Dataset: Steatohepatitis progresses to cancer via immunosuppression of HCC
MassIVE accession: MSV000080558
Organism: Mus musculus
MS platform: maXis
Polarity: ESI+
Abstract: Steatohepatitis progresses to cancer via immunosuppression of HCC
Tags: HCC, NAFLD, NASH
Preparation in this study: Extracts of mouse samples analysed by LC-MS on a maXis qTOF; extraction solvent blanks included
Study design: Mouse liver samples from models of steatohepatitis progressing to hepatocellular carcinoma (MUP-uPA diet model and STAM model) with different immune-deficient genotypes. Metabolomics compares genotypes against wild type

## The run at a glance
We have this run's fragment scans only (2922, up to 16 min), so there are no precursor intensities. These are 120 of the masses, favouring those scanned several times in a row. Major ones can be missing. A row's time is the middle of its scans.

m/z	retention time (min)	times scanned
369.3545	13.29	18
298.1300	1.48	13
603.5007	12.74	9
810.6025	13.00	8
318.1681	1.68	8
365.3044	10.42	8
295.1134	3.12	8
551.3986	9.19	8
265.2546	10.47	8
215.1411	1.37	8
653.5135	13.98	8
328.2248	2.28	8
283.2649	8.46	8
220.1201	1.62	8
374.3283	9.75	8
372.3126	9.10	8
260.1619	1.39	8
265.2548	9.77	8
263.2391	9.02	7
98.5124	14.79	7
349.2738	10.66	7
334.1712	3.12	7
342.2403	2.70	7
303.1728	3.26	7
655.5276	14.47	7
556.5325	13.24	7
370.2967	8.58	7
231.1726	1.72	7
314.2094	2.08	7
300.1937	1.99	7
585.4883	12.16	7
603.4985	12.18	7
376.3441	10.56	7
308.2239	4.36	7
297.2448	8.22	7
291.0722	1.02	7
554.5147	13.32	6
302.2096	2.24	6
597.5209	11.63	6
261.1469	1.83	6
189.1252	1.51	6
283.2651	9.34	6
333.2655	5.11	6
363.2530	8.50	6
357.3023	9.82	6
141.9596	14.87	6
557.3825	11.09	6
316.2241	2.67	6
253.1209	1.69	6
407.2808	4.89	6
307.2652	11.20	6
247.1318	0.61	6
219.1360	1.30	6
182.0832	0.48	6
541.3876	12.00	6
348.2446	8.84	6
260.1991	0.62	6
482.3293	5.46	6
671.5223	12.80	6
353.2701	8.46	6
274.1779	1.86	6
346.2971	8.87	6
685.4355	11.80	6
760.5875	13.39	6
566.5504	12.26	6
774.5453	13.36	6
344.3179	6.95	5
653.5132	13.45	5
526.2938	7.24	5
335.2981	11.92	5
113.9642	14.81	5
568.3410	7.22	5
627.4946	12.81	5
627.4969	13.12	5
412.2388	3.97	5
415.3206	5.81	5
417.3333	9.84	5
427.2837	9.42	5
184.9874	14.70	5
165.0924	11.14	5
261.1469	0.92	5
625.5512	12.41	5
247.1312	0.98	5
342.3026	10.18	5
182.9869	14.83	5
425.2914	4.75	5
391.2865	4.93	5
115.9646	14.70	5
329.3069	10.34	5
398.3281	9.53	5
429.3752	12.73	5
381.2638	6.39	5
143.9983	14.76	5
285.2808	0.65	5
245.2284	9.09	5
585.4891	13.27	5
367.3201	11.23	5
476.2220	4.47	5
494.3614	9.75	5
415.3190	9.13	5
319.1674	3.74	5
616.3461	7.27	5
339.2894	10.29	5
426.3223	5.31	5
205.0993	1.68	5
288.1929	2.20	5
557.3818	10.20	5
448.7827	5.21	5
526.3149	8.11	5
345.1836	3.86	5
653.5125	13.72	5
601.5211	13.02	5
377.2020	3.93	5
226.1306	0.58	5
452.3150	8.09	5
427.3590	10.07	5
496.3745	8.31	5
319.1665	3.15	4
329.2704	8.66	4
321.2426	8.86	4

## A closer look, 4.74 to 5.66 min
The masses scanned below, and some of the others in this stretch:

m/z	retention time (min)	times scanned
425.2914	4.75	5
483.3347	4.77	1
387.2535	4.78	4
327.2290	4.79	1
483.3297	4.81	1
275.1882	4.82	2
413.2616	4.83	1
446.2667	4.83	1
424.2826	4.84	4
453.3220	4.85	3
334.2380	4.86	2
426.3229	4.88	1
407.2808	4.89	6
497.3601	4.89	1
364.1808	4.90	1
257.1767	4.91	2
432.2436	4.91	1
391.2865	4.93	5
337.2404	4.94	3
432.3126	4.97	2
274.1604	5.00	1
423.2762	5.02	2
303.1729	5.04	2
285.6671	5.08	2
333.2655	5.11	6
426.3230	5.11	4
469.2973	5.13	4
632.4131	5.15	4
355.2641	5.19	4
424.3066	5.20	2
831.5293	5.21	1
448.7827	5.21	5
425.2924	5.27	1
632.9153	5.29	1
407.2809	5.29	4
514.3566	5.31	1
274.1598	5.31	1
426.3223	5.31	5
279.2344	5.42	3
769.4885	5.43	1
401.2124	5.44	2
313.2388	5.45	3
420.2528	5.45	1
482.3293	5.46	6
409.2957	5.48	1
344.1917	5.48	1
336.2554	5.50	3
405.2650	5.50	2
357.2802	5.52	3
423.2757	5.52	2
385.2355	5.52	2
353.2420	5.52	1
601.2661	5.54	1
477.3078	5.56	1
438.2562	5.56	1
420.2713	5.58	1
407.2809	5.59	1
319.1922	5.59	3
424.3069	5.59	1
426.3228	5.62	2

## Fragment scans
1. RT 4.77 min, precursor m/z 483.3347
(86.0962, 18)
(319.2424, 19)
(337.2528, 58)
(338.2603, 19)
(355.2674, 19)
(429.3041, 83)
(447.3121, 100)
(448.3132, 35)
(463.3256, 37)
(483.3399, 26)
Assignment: Precursor loses 2 H2O to 447.3121, 3 H2O to 429.3041. Low-mass fragments fit 86.0962 C5H12N+. Possible markers: 86.0962 (leucine or isoleucine immonium). Formula: undetermined. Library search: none.

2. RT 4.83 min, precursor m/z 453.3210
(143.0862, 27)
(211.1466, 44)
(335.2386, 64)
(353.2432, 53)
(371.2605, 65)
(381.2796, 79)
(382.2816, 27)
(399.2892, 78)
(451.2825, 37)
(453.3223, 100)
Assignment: Tentative composition C26H45O6+.

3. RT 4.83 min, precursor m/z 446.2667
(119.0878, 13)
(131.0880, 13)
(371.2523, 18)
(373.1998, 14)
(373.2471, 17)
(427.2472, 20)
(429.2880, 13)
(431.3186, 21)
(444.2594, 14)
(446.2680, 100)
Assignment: Composition C22H37N3NaO5+; not identified further. Another ion of the same compound would help confirm this.

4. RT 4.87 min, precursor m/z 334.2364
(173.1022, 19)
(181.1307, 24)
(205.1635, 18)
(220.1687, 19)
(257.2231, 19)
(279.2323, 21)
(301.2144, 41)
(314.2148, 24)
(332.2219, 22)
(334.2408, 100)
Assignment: Tentative composition C20H32NO3+. A better scan would help confirm this.

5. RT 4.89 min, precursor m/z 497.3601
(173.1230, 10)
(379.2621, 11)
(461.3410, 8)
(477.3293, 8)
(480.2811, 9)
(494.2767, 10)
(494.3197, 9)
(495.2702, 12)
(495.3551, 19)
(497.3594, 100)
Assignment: Precursor loses 2 H2O to 461.3410. Formula: undetermined. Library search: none.

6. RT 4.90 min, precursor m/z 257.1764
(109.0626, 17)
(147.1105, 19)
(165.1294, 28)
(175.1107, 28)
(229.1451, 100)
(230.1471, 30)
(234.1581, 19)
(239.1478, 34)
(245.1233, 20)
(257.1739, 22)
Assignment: Composition C14H25O4+; not identified further. A better scan would help confirm this. Much of the strong signal is not assigned to this ion.

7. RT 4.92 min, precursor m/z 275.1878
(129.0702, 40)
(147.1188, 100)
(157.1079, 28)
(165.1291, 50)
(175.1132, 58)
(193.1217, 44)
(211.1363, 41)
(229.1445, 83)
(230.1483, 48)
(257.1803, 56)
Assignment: Tentative composition C14H27O5+. A better scan would help confirm this.

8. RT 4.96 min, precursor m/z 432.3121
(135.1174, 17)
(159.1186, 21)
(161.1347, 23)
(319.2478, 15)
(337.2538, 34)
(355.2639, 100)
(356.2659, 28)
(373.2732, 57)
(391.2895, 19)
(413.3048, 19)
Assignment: Composition C26H42NO4+; not identified further. (p = 0.97).
Assigned peaks:
  m/z 373.2732 C24H37O3+
  m/z 355.2639 C24H35O2+
  m/z 337.2538 C24H33O+
  m/z 159.1186 C12H15+
  m/z 135.1174 C10H15+

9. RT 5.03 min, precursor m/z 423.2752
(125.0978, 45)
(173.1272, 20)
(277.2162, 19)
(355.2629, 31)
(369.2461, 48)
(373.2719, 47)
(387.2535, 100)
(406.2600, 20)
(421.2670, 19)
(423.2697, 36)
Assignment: Composition C24H39O6+; not identified further.

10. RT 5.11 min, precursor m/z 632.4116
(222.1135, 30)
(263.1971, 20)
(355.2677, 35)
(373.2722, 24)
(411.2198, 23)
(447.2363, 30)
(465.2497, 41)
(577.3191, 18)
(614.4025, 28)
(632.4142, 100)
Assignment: Tentative composition C36H58NO8+. A better scan would help confirm this. (p = 0.68).
Assigned peaks:
  m/z 632.4142 C36H58NO8+ precursor
  m/z 614.4025 C36H56NO7+
  m/z 465.2497 C25H37O8+
  m/z 447.2363 C25H35O7+
  m/z 373.2722 C24H37O3+
  m/z 355.2677 C24H35O2+
  m/z 222.1135 C12H16NO3+

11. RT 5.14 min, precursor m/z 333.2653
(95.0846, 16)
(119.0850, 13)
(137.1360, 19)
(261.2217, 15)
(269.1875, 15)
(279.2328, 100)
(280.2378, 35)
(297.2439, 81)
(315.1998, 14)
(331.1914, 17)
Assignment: C18H37O5+; most likely C18H36O5 as [M+H]+. No structure assigned. (p = 0.71). Class: Fatty Acyls.
Assigned peaks:
  m/z 297.2439 C18H33O3+
  m/z 279.2328 C18H31O2+
  m/z 261.2217 C18H29O+
  m/z 119.0850 C9H11+
  m/z 95.0846 C7H11+

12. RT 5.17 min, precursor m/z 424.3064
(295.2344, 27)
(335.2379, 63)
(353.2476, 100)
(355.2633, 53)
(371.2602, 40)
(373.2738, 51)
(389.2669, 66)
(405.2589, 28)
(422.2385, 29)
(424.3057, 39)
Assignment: C24H42NO5+; most likely C24H38O5 as [M+NH4]+. No structure assigned.

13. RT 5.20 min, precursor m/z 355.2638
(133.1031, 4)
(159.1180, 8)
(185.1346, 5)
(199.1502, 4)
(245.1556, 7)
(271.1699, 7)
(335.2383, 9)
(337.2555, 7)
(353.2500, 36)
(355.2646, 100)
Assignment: Composition C24H35O2+; not identified further.

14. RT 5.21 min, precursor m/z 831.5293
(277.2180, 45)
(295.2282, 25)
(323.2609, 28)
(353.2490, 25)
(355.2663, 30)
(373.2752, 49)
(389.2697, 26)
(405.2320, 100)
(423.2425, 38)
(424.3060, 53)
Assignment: Formula: undetermined. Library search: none.

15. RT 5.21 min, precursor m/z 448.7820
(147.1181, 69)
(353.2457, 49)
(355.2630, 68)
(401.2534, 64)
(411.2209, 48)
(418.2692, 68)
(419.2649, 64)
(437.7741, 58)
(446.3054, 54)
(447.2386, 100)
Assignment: Low-mass fragments fit 147.1181 C11H15+. Formula: undetermined. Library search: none.

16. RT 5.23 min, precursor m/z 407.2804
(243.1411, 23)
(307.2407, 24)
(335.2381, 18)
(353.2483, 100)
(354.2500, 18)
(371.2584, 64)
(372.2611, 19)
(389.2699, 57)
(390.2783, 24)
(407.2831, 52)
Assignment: Composition C24H39O5+; not identified further. (p = 1.00). Class: Steroids and steroid derivatives.
Assigned peaks:
  m/z 407.2831 C24H39O5+ precursor
  m/z 389.2699 C24H37O4+
  m/z 371.2584 C24H35O3+
  m/z 353.2483 C24H33O2+
  m/z 335.2381 C24H31O+

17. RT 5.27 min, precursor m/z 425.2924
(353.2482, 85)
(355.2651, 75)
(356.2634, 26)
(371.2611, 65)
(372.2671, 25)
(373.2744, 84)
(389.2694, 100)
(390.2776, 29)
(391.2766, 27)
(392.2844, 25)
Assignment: Composition C24H41O6+; not identified further. (p = 0.98). Class: Steroids and steroid derivatives.
Assigned peaks:
  m/z 389.2694 C24H37O4+
  m/z 371.2611 C24H35O3+
  m/z 353.2482 C24H33O2+

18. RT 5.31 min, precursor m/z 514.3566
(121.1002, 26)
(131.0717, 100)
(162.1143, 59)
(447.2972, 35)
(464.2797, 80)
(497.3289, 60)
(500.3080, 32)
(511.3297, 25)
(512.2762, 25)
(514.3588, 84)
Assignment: Precursor loses NH3 to 497.3289. Formula: undetermined. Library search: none.

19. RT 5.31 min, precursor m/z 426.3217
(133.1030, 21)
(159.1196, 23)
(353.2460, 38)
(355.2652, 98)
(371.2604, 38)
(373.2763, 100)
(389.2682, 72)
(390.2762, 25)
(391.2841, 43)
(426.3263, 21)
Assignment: C24H44NO5+; most likely C24H40O5 as [M+NH4]+. No structure assigned. (p = 0.93). Class: Steroids and steroid derivatives.
Possible structures for C24H40O5 [M+NH4]+ (probability):
  Muricholic acid, CC(CCC(=O)O)C1CCC2C3C(O)C(O)C4CC(O)CCC4(C)C3CCC12C, p=0.13
  3alpha,11beta,12beta-Trihydroxy-5beta-cholan-24-oic Acid, CC(CCC(=O)O)C1CCC2C3CCC4CC(O)CCC4(C)C3C(O)C(O)C12C, p=0.05
  3a,4b,12a-Trihydroxy-5b-cholanoic acid, CC(CCC(=O)O)C1CCC2C3CCC4C(O)C(O)CCC4(C)C3CC(O)C12C, p=0.04
  avicholic acid, CC(CCC(=O)O)C1C(O)CC2C3C(O)CC4CC(O)CCC4(C)C3CCC21C, p=0.04
  1beta,3alpha,7alpha-Trihydroxy-5beta-cholan-24-oic Acid, CC(CCC(=O)O)C1CCC2C3C(O)CC4CC(O)CC(O)C4(C)C3CCC12C, p=0.04
  other, p=0.70
Assigned peaks:
  m/z 426.3263 C24H44NO5+ precursor
  m/z 391.2841 C24H39O4+
  m/z 373.2763 C24H37O3+
  m/z 355.2652 C24H35O2+
  m/z 133.1030 C10H13+

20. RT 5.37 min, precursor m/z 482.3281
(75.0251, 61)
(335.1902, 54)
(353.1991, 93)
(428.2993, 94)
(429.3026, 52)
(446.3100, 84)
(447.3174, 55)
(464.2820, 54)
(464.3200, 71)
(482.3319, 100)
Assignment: Tentatively CSCCNC(=O)CCC(C)C1CCC2C3C(O)CC4CC(O)CCC4(C)C3CC(O)C12C or a related isomer (C27H47NO4S, [M+H]+). (p = 0.51). Class: Steroids and steroid derivatives. A better scan would help confirm this.
Possible structures for C27H47NO4S [M+H]+ (probability):
  CSCCNC(=O)CCC(C)C1CCC2C3C(O)CC4CC(O)CCC4(C)C3CC(O)C12C, p=0.33
  CSCCNC(=O)CCC(C)C1CCC2C3C(O)C(O)C4CC(O)CCC4(C)C3CCC12C, p=0.10
  other, p=0.57
Assigned peaks:
  m/z 482.3319 C27H48NO4S+ precursor
  m/z 464.3200 C27H46NO3S+
  m/z 446.3100 C27H44NO2S+
  m/z 429.3026 C24H45O4S+
  m/z 428.2993 C27H42NOS+

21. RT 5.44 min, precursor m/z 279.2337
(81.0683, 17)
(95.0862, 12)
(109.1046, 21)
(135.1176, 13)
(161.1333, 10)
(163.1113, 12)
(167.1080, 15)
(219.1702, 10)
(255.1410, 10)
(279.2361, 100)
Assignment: Low-mass fragments fit 161.1333 C12H17+, 135.1176 C10H15+, 95.0862 C7H11+. Formula: undetermined. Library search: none.

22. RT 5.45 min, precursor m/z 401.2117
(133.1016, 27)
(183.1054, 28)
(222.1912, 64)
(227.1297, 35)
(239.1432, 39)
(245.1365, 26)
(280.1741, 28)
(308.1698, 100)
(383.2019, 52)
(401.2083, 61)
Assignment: Precursor loses H2O to 383.2019. Low-mass fragments fit 133.1016 C10H13+. Formula: undetermined. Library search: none.

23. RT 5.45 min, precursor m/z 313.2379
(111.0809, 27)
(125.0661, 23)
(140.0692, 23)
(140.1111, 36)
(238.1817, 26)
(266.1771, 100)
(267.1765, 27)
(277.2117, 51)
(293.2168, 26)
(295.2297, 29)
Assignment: Tentative composition C18H33O4+. Much of the strong signal is not assigned to this ion.

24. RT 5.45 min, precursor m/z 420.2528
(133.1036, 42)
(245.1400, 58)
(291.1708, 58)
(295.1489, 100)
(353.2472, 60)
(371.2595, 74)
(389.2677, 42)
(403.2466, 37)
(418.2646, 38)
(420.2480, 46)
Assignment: Formula: undetermined. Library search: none.

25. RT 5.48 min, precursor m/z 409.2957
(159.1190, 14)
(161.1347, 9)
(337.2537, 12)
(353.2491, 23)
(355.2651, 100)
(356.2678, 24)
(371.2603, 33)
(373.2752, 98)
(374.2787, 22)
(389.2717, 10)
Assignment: Tentative: Muricholic acid (C24H40O5, [M+H]+), CC(CCC(=O)O)C1CCC2C3C(O)C(O)C4CC(O)CCC4(C)C3CCC12C, or a close isomer. Ambiguous: cholic acid (CC(CCC(=O)O)C1CCC2C3C(O)CC4CC(O)CCC4(C)C3CC(O)C12C) fits too. Compound class: Lipids and lipid-like molecules > Steroids and steroid derivatives.
Assigned peaks:
  m/z 373.2752 C24H37O3+
  m/z 355.2651 C24H35O2+
  m/z 337.2537 C24H33O+

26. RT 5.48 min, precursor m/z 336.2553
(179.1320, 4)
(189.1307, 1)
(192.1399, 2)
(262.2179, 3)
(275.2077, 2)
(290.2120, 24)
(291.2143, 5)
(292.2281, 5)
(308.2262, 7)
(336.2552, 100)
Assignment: C20H34NO3+; most likely C20H33NO3 as [M+H]+. No structure assigned. (p = 0.80).
Assigned peaks:
  m/z 336.2552 C20H34NO3+ precursor
  m/z 292.2281 C18H30NO2+
  m/z 290.2120 C18H28NO2+
  m/z 262.2179 C17H28NO+
  m/z 192.1399 C12H18NO+

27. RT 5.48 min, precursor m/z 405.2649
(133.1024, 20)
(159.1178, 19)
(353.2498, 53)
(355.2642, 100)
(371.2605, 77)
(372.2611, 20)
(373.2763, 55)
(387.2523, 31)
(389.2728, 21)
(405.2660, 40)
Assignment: Composition C24H37O5+; not identified further.

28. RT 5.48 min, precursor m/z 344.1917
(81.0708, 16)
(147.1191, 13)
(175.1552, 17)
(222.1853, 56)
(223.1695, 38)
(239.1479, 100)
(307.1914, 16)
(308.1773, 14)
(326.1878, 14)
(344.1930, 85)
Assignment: Composition C17H30NO4S+; not identified further. A better scan would help confirm this. (p = 0.92).
Assigned peaks:
  m/z 344.1930 C17H30NO4S+ precursor
  m/z 239.1479 C14H23OS+
  m/z 223.1695 C14H23O2+
  m/z 222.1853 C14H24NO+
  m/z 81.0708 C6H9+

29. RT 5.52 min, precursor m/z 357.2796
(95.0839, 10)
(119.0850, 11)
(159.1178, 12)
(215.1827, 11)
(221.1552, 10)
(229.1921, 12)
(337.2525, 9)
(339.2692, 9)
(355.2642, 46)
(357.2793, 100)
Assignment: Composition C24H37O2+; not identified further. (p = 0.99).
Assigned peaks:
  m/z 357.2793 C24H37O2+ precursor
  m/z 339.2692 C24H35O+
  m/z 221.1552 C14H21O2+
  m/z 159.1178 C12H15+
  m/z 119.0850 C9H11+

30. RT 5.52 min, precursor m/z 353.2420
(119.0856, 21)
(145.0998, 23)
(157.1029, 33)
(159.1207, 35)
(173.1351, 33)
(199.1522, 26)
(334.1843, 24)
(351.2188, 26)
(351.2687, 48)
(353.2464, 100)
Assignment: Formula: undetermined. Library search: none.

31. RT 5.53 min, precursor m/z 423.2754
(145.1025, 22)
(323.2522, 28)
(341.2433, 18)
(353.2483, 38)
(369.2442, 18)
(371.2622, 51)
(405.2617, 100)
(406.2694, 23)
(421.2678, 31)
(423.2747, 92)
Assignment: Tentative composition C24H39O6+.

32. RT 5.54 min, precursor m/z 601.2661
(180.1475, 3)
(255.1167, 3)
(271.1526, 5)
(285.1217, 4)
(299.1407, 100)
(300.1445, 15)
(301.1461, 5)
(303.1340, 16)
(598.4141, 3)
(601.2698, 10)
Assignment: C33H37N4O7+; most likely C33H36N4O7 as [M+H]+. No structure assigned. (p = 0.89). Class: Tetrapyrroles and derivatives.
Assigned peaks:
  m/z 601.2698 C33H37N4O7+ precursor
  m/z 303.1340 C16H19N2O4+
  m/z 299.1407 C17H19N2O3+
  m/z 271.1526 C9H23N2O7+

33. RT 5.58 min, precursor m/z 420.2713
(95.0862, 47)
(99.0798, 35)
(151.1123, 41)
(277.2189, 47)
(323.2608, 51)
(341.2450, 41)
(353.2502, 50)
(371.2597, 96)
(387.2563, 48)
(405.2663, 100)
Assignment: Low-mass fragments fit 95.0862 C7H11+. Formula: undetermined. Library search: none.

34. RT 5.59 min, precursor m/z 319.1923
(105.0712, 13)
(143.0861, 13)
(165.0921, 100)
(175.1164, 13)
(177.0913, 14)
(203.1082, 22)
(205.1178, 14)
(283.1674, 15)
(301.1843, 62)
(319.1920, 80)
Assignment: Composition C19H27O4+; not identified further. (p = 0.99).
Assigned peaks:
  m/z 319.1920 C19H27O4+ precursor
  m/z 203.1082 C13H15O2+
  m/z 177.0913 C11H13O2+
  m/z 165.0921 C10H13O2+
  m/z 143.0861 C11H11+
  m/z 105.0712 C8H9+

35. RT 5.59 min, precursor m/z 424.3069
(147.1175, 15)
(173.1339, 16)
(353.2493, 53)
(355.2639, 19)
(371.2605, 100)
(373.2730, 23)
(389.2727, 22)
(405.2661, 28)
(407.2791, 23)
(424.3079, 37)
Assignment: [M+NH4]+ of C24H38O5; probably 3-alpha-7-beta-12-keto, CC(CCC(=O)O)C1CCC2C3C(O)CC4CC(O)CCC4(C)C3CC(=O)C12C or a near isomer. (p = 0.81).
Possible structures for C24H38O5 [M+NH4]+ (probability):
  3-alpha-7-beta-12-keto, CC(CCC(=O)O)C1CCC2C3C(O)CC4CC(O)CCC4(C)C3CC(=O)C12C, p=0.29
  6alpha,7alpha-Dihydroxy-3-oxo-5beta-cholan-24-oic Acid, CC(CCC(=O)O)C1CCC2C3C(O)C(O)C4CC(=O)CCC4(C)C3CCC12C, p=0.09
  3alpha,9alpha-Dihydroxy-11-oxo-5beta-cholan-24-oic Acid, CC(CCC(=O)O)C1CCC2C3CCC4CC(O)CCC4(C)C3(O)C(=O)CC12C, p=0.05
  3alpha,12beta-Dihydroxy-11-oxo-5beta-cholan-24-oic Acid, CC(CCC(=O)O)C1CCC2C3CCC4CC(O)CCC4(C)C3C(=O)C(O)C12C, p=0.03
  2beta,3beta-Dihydroxy-6-oxo-5alpha-cholan-24-oic Acid, CC(CCC(=O)O)C1CCC2C3CC(=O)C4CC(O)C(O)CC4(C)C3CCC12C, p=0.03
  other, p=0.51
Assigned peaks:
  m/z 424.3079 C24H42NO5+ precursor
  m/z 407.2791 C24H39O5+
  m/z 389.2727 C24H37O4+
  m/z 371.2605 C24H35O3+
  m/z 353.2493 C24H33O2+
  m/z 173.1339 C13H17+
  m/z 147.1175 C11H15+

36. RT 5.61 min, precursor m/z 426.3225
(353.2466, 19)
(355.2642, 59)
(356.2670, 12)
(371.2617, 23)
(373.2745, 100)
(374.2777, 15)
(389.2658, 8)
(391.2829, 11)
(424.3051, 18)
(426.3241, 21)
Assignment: [M+NH4]+ of C24H40O5. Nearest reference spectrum cholic acid, CC(CCC(=O)O)C1CCC2C3C(O)CC4CC(O)CCC4(C)C3CC(O)C12C; the fit is partial, so an isomer is as likely.
Assigned peaks:
  m/z 426.3241 C24H44NO5+ precursor
  m/z 391.2829 C24H39O4+
  m/z 373.2745 C24H37O3+
  m/z 355.2642 C24H35O2+

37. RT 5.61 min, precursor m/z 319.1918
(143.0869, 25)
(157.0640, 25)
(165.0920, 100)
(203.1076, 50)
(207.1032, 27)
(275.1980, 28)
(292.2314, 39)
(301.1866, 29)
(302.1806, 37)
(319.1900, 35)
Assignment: Composition C19H27O4+; not identified further. Much of the strong signal is not assigned to this ion.

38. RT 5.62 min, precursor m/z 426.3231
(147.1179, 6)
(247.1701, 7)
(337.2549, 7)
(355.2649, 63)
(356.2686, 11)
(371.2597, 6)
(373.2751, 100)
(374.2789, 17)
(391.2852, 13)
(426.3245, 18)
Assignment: Level 3: C24H40O5 | [M+NH4]+ | cholic acid or isomer | CC(CCC(=O)O)C1CCC2C3C(O)CC4CC(O)CCC4(C)C3CC(O)C12C. Compound class: Steroids and steroid derivatives.
Assigned peaks:
  m/z 426.3245 C24H44NO5+ precursor
  m/z 391.2852 C24H39O4+
  m/z 373.2751 C24H37O3+
  m/z 355.2649 C24H35O2+
  m/z 337.2549 C24H33O+
  m/z 147.1179 C11H15+

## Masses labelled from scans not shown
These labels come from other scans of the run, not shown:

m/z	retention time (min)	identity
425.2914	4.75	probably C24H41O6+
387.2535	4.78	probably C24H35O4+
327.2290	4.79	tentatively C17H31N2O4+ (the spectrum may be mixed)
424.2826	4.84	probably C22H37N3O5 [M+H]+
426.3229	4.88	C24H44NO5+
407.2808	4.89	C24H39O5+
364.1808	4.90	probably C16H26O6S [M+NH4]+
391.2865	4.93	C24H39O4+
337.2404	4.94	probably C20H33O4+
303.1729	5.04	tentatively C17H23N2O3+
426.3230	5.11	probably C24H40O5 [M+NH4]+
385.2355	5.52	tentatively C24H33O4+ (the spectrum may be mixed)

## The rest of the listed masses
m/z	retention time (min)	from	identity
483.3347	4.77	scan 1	unknown
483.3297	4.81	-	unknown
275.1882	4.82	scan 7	tentatively C14H27O5+
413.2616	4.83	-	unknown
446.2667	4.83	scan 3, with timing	probably [M+Na]+ of the molecule that gives 424.2826 (C22H37N3O5)
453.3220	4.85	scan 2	tentatively C26H45O6+
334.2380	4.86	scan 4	tentatively C20H32NO3+
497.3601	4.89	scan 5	unknown
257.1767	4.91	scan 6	probably C14H25O4+ (the spectrum may be mixed)
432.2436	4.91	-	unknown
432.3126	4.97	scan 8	C26H42NO4+
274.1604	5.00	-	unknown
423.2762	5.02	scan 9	probably C24H39O6+
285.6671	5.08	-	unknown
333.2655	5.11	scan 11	probably C18H36O5 [M+H]+
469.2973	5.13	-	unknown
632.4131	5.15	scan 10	tentatively C36H58NO8+
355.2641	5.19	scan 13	probably C24H35O2+
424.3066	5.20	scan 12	probably C24H38O5 [M+NH4]+
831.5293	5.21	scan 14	unknown
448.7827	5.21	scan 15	unknown
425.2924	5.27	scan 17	C24H41O6+
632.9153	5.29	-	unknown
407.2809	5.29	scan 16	C24H39O5+
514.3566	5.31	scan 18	unknown
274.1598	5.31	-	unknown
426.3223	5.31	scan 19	probably C24H40O5 [M+NH4]+
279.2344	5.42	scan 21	unknown
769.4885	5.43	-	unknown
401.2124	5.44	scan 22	unknown
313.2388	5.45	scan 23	tentatively C18H33O4+ (the spectrum may be mixed)
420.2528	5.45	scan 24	unknown
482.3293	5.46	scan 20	tentatively CSCCNC(=O)CCC(C)C1CCC2C3C(O)CC4CC(O)CCC4(C)C3CC(O)C12C or an isomer, C27H47NO4S [M+H]+
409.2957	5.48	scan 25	tentatively Muricholic acid or an isomer, C24H40O5 [M+H]+
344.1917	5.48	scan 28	probably C17H30NO4S+
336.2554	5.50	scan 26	probably C20H33NO3 [M+H]+
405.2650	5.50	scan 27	probably C24H37O5+
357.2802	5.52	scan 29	C24H37O2+
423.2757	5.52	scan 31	tentatively C24H39O6+
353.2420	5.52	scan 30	unknown
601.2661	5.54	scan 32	probably C33H36N4O7 [M+H]+
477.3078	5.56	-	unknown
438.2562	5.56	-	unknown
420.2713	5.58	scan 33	unknown
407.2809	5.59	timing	probably [M+H]+ of the molecule that gives 424.3069 (likely 3-alpha-7-beta-12-keto or an isomer)
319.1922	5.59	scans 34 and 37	C19H27O4+
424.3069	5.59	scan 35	likely 3-alpha-7-beta-12-keto or an isomer, C24H38O5 [M+NH4]+
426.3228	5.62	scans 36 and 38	tentatively cholic acid or an isomer, C24H40O5 [M+NH4]+

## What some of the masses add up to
- At 4.84 min, 2 masses probably come from one molecule, C22H37N3O5: 424.2826 [M+H]+ and 446.2667 [M+Na]+.
- At 5.59 min, 2 masses probably come from one molecule, likely 3-alpha-7-beta-12-keto or an isomer (C24H38O5): 424.3069 [M+NH4]+ and 407.2809 [M+H]+.